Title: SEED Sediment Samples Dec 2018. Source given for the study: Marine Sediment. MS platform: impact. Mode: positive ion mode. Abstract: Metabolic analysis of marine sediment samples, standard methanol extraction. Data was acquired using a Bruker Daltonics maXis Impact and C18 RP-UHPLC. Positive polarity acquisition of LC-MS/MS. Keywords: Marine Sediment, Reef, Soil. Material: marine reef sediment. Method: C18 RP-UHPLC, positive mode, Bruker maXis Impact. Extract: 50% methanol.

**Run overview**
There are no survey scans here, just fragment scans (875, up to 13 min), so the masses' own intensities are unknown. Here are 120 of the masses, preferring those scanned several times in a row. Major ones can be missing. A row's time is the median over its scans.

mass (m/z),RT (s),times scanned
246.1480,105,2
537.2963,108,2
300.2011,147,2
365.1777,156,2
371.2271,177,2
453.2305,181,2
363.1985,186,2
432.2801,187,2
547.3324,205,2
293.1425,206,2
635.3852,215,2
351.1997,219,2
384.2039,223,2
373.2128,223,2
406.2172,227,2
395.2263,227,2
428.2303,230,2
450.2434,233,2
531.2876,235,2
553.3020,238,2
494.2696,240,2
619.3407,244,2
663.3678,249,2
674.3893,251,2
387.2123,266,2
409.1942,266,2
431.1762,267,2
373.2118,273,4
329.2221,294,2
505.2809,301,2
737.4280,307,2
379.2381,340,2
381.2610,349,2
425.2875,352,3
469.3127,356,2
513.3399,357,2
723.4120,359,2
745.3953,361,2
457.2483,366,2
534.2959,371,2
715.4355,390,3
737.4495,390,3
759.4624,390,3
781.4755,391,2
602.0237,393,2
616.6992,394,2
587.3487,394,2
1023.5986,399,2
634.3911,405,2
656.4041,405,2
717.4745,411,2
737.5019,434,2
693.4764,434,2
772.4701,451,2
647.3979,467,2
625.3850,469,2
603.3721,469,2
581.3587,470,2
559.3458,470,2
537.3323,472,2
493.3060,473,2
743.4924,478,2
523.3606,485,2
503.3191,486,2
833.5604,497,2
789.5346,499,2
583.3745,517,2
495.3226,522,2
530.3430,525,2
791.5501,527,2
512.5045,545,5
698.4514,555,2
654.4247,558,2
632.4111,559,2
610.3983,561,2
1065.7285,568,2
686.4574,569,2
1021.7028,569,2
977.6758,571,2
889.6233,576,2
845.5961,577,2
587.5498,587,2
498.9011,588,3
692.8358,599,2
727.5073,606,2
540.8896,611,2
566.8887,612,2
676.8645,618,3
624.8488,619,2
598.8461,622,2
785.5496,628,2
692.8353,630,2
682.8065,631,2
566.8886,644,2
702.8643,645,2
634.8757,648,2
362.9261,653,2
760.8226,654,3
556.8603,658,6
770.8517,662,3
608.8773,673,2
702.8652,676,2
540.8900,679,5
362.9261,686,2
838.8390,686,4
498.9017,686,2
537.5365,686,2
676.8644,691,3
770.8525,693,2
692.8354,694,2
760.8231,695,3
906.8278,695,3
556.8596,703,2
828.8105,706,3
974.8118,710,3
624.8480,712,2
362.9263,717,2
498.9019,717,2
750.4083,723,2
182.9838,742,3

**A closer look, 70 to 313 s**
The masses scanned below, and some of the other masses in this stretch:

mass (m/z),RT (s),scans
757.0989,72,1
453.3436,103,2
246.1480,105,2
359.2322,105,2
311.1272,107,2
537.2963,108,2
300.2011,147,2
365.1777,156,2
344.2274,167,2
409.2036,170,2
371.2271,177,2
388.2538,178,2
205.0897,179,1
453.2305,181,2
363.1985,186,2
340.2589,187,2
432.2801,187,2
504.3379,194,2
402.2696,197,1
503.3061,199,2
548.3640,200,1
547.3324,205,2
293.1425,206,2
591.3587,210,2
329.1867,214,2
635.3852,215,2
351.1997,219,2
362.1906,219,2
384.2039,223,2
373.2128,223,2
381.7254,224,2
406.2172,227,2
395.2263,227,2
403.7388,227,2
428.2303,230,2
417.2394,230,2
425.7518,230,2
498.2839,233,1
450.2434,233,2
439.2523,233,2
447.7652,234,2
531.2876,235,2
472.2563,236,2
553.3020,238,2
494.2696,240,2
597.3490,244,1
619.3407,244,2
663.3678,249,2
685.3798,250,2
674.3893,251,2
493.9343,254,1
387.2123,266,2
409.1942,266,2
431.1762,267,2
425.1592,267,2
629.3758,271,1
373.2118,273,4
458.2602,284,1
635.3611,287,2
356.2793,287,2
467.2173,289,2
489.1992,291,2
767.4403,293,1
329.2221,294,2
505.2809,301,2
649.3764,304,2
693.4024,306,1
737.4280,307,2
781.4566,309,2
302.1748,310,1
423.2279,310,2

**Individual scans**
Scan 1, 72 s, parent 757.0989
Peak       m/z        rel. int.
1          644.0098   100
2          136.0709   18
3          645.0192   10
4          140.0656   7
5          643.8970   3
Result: Fragment formulas: 644.0098 C20H12F2N7O14S+, 136.0709 C3H10N3O3+. Best formula C23H23F3N8O16S as [M+H]+; not identified further.

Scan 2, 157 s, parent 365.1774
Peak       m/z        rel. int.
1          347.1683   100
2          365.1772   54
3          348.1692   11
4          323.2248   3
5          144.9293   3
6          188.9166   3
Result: Formula candidates: C20H29O4S+ 0.67. If right, neutral C20H28O4S, [M+H]+. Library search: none.

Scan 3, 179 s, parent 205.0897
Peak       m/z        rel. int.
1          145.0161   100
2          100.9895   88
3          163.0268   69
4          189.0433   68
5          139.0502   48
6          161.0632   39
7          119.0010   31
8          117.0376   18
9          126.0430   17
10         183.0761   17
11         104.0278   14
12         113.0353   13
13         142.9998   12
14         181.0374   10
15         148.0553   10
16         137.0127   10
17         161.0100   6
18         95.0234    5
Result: Formula: undetermined. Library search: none.

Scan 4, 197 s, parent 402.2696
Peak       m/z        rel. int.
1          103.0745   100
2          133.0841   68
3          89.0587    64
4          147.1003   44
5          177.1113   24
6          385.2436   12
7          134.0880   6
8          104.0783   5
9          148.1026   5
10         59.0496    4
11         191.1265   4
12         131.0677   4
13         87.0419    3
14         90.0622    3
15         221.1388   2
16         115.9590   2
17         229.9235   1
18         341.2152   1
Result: The ion is C17H40NO9+. This ion alone may not settle the call. Confidence 0.98.

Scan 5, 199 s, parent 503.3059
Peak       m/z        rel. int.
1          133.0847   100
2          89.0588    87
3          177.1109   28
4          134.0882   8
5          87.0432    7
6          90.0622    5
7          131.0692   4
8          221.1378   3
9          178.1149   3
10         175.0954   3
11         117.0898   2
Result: Ion formula probably C22H47O12+. This ion alone may not settle the call. Confidence 0.86.

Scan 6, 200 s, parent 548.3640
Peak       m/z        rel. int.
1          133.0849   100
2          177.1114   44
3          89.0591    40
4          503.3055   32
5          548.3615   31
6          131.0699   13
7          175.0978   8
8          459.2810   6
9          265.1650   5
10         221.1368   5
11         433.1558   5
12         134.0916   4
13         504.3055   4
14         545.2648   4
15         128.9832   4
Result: Ion C24H54NO12+, likely [M+NH4]+ of C24H50O12; structure open. Confidence 0.91.
Candidates for C24H50O12 [M+NH4]+, with the chance of each:
- CCOCCOCCOCCOCCOCCOCCOCCOCCOCCOCCOCCO (in silico) 0.13
- none of these 0.87

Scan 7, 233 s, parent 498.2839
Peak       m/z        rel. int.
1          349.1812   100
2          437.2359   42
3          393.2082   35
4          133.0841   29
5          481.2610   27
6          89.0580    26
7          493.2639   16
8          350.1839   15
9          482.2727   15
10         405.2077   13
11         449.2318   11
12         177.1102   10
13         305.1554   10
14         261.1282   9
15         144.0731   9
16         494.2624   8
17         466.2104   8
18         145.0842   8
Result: Ion formula probably C22H45NO9P+. The call may need more than this one scan.

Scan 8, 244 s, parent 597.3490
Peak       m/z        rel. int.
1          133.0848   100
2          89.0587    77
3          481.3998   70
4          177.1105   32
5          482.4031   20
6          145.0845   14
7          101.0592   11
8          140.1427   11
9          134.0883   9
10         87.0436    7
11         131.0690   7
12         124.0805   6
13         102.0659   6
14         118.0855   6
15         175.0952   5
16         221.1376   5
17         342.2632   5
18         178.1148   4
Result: Low-mass fragments fit 140.1427 C9H18N+, 118.0855 C5H12NO2+, 102.0659 C3H8N3O+, 101.0592 C5H9O2+, 87.0436 C4H7O2+. Formula: undetermined. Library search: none.

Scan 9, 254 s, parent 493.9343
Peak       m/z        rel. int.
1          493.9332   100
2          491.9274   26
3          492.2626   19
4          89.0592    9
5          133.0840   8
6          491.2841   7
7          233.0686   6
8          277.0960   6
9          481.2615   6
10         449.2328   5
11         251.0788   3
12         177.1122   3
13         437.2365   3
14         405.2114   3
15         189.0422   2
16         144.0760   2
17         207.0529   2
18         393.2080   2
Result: Low-mass fragments fit 144.0760 C5H10N3O2+, 89.0592 C4H9O2+. Formula: undetermined. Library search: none.

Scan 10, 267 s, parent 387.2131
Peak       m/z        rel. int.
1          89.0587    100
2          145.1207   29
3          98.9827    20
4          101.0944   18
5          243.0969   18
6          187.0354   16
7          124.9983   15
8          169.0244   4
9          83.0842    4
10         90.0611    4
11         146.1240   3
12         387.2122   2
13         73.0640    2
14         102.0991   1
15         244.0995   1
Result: Ion formula probably C16H36O8P+. This ion alone may not settle the call. Confidence 0.53.

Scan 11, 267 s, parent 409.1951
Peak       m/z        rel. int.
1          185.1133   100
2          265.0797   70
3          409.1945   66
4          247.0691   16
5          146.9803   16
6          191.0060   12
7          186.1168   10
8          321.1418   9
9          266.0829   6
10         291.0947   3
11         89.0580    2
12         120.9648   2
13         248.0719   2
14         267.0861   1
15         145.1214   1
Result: Ion formula probably C16H35NaO8P+. This ion alone may not settle the call.

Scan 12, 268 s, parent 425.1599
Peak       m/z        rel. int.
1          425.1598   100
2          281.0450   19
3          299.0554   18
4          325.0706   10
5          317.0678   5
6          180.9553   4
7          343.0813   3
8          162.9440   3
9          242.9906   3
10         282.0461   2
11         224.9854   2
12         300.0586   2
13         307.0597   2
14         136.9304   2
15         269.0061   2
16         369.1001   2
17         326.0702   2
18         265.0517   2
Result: Reads as metal adduct ion. Confidence 0.51.

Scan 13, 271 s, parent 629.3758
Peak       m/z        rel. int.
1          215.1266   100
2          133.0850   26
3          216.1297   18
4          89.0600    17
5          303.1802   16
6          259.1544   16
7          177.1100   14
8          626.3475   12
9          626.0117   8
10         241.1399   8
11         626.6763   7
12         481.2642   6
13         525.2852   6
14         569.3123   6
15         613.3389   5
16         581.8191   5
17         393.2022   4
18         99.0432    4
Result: Assigned ions: 215.1266 C11H19O4+, 133.0850 C6H13O3+. Ion C29H57O14+, likely [M+H]+ of C29H56O14; structure open. Confidence 0.90.
Candidates for C29H56O14 [M+H]+, with the chance of each:
- O=C(O)CCCCCCCC(=O)OCCOCCOCCOCCOCCOCCOCCOCCOCCOCCO (in silico) 0.14
- O=C(CCCCCCCC(=O)OCCOCCOCCOCCOCCO)OCCOCCOCCOCCOCCO (in silico) 0.03
- O=C(CCCCCCCC(=O)OCCOCCOCCOCCOCCOCCO)OCCOCCOCCOCCO (in silico) 0.03
- none of these 0.80

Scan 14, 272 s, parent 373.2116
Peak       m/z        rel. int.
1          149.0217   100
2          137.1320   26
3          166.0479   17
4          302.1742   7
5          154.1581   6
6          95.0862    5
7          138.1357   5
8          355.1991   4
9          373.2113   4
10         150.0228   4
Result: Ion formula probably C21H29N2O4+. A better scan would help confirm this. Much of the strong signal is not assigned to this ion.

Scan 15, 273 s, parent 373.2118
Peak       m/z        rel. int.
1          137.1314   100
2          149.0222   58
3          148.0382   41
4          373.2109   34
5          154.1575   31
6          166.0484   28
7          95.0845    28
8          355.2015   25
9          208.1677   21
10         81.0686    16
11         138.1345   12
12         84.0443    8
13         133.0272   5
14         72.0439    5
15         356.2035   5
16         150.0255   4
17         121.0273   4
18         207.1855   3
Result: Mass differences fit H2O to 355.2015. Ion C21H29N2O4+, likely [M+H]+ of C21H28N2O4; structure open. Confidence 0.90. Class: Benzene and substituted derivatives. A better scan would help confirm this.

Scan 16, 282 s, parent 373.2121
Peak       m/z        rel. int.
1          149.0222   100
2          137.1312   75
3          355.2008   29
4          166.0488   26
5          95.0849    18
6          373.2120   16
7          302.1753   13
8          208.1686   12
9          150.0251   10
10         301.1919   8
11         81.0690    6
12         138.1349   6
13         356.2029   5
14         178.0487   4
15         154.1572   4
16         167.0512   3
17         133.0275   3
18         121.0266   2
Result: Mass differences fit H2O to 355.2008. Ion C21H29N2O4+, likely [M+H]+ of C21H28N2O4; structure open. Confidence 0.89. Class: Benzene and substituted derivatives. A better scan would help confirm this.

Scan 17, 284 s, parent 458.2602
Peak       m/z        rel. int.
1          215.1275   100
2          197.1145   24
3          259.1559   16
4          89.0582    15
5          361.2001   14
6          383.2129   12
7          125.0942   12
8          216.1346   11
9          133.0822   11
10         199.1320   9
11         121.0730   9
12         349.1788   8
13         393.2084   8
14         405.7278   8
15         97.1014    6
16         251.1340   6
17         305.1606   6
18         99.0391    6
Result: Low-mass fragments fit 97.1014 C7H13+. Formula: undetermined. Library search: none.

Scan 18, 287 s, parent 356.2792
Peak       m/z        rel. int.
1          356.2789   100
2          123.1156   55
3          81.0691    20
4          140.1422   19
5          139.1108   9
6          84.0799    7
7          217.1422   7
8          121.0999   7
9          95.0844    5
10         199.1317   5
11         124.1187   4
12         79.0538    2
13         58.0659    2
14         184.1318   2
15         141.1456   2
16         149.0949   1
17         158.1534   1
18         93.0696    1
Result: The ion is C20H38NO4+. A better scan would help confirm this.

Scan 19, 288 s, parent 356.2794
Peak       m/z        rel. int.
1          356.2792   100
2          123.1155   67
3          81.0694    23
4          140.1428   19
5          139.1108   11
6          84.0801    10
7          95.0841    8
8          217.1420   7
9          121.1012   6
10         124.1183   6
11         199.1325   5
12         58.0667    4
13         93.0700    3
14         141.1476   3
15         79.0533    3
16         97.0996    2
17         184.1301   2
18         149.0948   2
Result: The ion is C20H38NO4+. A better scan would help confirm this.

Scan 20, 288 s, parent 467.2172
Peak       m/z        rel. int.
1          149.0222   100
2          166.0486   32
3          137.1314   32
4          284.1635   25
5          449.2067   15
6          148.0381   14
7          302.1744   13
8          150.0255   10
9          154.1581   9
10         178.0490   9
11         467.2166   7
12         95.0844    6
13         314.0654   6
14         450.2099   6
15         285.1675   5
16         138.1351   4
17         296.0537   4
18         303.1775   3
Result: Mass differences fit H2O to 449.2067. Ion formula probably C26H31N2O6+. This ion alone may not settle the call. Confidence 0.63.

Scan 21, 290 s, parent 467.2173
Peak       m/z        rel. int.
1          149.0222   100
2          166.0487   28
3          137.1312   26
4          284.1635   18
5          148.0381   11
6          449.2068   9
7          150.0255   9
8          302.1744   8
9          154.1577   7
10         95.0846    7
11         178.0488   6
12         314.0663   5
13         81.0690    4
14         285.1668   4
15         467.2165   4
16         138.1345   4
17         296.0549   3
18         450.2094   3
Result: Ion formula probably C26H31N2O6+. This ion alone may not settle the call. Confidence 0.73.

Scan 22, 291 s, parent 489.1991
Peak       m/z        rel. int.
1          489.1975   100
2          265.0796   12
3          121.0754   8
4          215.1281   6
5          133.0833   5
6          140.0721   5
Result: Ion formula probably C26H30N2NaO6+. A better scan would help confirm this. Confidence 0.79.

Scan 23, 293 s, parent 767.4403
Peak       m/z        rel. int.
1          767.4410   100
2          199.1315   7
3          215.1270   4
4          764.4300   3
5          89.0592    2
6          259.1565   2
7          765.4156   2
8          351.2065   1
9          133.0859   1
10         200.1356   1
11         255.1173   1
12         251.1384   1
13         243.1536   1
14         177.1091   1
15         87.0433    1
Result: Low-mass fragments fit 133.0859 C6H13O3+, 89.0592 C4H9O2+. Formula: undetermined. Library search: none.

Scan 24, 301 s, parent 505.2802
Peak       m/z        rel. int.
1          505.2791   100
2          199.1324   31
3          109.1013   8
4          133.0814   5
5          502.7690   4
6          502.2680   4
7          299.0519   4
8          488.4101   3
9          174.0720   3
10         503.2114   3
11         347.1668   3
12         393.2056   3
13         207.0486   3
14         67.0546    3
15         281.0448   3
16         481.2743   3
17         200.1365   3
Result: Low-mass fragments fit 109.1013 C8H13+, 67.0546 C5H7+. Formula: undetermined. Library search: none.

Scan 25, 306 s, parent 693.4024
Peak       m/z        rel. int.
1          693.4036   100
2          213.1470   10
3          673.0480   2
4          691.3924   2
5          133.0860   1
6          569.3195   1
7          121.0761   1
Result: Low-mass fragments fit 133.0860 C6H13O3+, 121.0761 C7H9N2+. Formula: undetermined. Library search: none.

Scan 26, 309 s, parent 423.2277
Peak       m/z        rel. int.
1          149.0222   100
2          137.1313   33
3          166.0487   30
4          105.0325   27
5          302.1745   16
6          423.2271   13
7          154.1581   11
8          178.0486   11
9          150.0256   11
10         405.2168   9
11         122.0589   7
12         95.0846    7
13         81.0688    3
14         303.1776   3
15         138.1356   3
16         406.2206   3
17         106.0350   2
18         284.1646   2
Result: Ion C25H31N2O4+, likely [M+H]+ of C25H30N2O4; structure open. Confidence 0.91. Class: Benzene and substituted derivatives. A better scan would help confirm this.

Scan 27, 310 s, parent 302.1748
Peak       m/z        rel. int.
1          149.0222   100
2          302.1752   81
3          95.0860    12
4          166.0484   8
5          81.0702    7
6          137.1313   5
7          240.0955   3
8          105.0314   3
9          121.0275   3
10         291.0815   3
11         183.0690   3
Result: Low-mass fragments fit 95.0860 C7H11+, 81.0702 C6H9+. Formula: undetermined. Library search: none.

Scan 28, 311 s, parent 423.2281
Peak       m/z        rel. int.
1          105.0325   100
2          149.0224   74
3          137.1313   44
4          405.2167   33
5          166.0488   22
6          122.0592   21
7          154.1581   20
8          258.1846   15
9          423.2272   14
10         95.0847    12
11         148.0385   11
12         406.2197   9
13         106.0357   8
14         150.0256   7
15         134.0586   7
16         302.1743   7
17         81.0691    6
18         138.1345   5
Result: Mass differences fit H2O to 405.2167. Ion C25H31N2O4+, likely [M+H]+ of C25H30N2O4; structure open. Confidence 0.83. Class: Benzene and substituted derivatives. A better scan would help confirm this.

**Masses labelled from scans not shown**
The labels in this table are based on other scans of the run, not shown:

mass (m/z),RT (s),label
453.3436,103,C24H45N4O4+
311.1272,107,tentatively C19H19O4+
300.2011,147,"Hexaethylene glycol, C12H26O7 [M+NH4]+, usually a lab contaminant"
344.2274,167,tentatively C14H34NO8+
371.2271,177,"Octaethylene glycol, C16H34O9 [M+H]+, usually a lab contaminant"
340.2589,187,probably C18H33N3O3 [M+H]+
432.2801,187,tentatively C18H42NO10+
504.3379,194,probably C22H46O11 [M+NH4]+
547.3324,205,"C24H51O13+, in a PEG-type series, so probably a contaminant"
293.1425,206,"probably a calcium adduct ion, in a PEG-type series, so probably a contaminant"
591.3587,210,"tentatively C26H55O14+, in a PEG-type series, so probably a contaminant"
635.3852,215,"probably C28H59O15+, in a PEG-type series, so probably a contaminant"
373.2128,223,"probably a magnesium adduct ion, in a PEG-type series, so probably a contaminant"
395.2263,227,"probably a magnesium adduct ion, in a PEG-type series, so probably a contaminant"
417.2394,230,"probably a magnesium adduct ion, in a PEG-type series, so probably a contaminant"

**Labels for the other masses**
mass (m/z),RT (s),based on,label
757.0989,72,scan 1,probably C23H23F3N8O16S [M+H]+
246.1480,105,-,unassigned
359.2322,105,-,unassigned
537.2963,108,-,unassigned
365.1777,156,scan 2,unassigned
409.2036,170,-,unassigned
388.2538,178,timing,"probably [M+NH4]+ of the molecule that gives 371.2271 (Octaethylene glycol), usually a lab contaminant"
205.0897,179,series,"probably an ethoxylated polymer, one of a series 44.026 Da apart in neutral mass"
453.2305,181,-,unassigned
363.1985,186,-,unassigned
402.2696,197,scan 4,probably C17H40NO9+
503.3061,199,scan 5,"tentatively C22H47O12+, in a PEG-type series, so probably a contaminant"
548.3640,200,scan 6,probably C24H50O12 [M+NH4]+
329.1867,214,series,"probably an ethoxylated polymer, one of a series 44.026 Da apart in neutral mass"
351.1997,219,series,"probably an ethoxylated polymer, one of a series 44.026 Da apart in neutral mass"
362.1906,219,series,"probably an ethoxylated polymer, one of a series 44.026 Da apart in neutral mass"
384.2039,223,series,"probably an ethoxylated polymer, one of a series 44.026 Da apart in neutral mass"
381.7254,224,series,"probably an ethoxylated polymer, one of a series 44.026 Da apart in neutral mass"
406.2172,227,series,"probably an ethoxylated polymer, one of a series 44.026 Da apart in neutral mass"
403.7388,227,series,"probably an ethoxylated polymer, one of a series 44.026 Da apart in neutral mass"
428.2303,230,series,"probably an ethoxylated polymer, one of a series 44.026 Da apart in neutral mass"
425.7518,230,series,"probably an ethoxylated polymer, one of a series 44.026 Da apart in neutral mass"
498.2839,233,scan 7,"tentatively C22H45NO9P+, in a PEG-type series, so probably a contaminant"
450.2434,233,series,"probably an ethoxylated polymer, one of a series 44.026 Da apart in neutral mass"
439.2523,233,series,"probably an ethoxylated polymer, one of a series 44.026 Da apart in neutral mass"
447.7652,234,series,"probably an ethoxylated polymer, one of a series 44.026 Da apart in neutral mass"
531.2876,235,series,"probably an ethoxylated polymer, one of a series 44.026 Da apart in neutral mass"
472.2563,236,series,"probably an ethoxylated polymer, one of a series 44.026 Da apart in neutral mass"
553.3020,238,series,"probably an ethoxylated polymer, one of a series 44.026 Da apart in neutral mass"
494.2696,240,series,"probably an ethoxylated polymer, one of a series 44.026 Da apart in neutral mass"
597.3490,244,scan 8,unassigned
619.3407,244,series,"probably an ethoxylated polymer, one of a series 44.026 Da apart in neutral mass"
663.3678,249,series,"probably an ethoxylated polymer, one of a series 44.026 Da apart in neutral mass"
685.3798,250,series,"probably an ethoxylated polymer, one of a series 44.026 Da apart in neutral mass"
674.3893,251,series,"probably an ethoxylated polymer, one of a series 44.026 Da apart in neutral mass"
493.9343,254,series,"probably an ethoxylated polymer, one of a series 44.026 Da apart in neutral mass"
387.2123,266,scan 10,tentatively C16H36O8P+
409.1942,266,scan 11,tentatively C16H35NaO8P+
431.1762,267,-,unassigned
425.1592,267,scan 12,probably a metal adduct ion
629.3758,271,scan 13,probably C29H56O14 [M+H]+
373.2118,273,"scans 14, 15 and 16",probably C21H28N2O4 [M+H]+
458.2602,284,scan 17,unassigned
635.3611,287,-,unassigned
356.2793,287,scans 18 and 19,probably C20H38NO4+
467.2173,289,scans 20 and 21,tentatively C26H31N2O6+
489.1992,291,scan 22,tentatively C26H30N2NaO6+
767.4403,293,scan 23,unassigned
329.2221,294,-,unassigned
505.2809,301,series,"probably an ethoxylated polymer, one of a series 44.026 Da apart in neutral mass"
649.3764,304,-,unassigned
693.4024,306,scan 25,unassigned
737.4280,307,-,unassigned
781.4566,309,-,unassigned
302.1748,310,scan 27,unassigned
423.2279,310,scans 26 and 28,probably C25H30N2O4 [M+H]+

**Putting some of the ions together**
- At 177 s, 2 masses probably come from one molecule, Octaethylene glycol (C16H34O9), usually a lab contaminant: 371.2271 [M+H]+ and 388.2538 [M+NH4]+.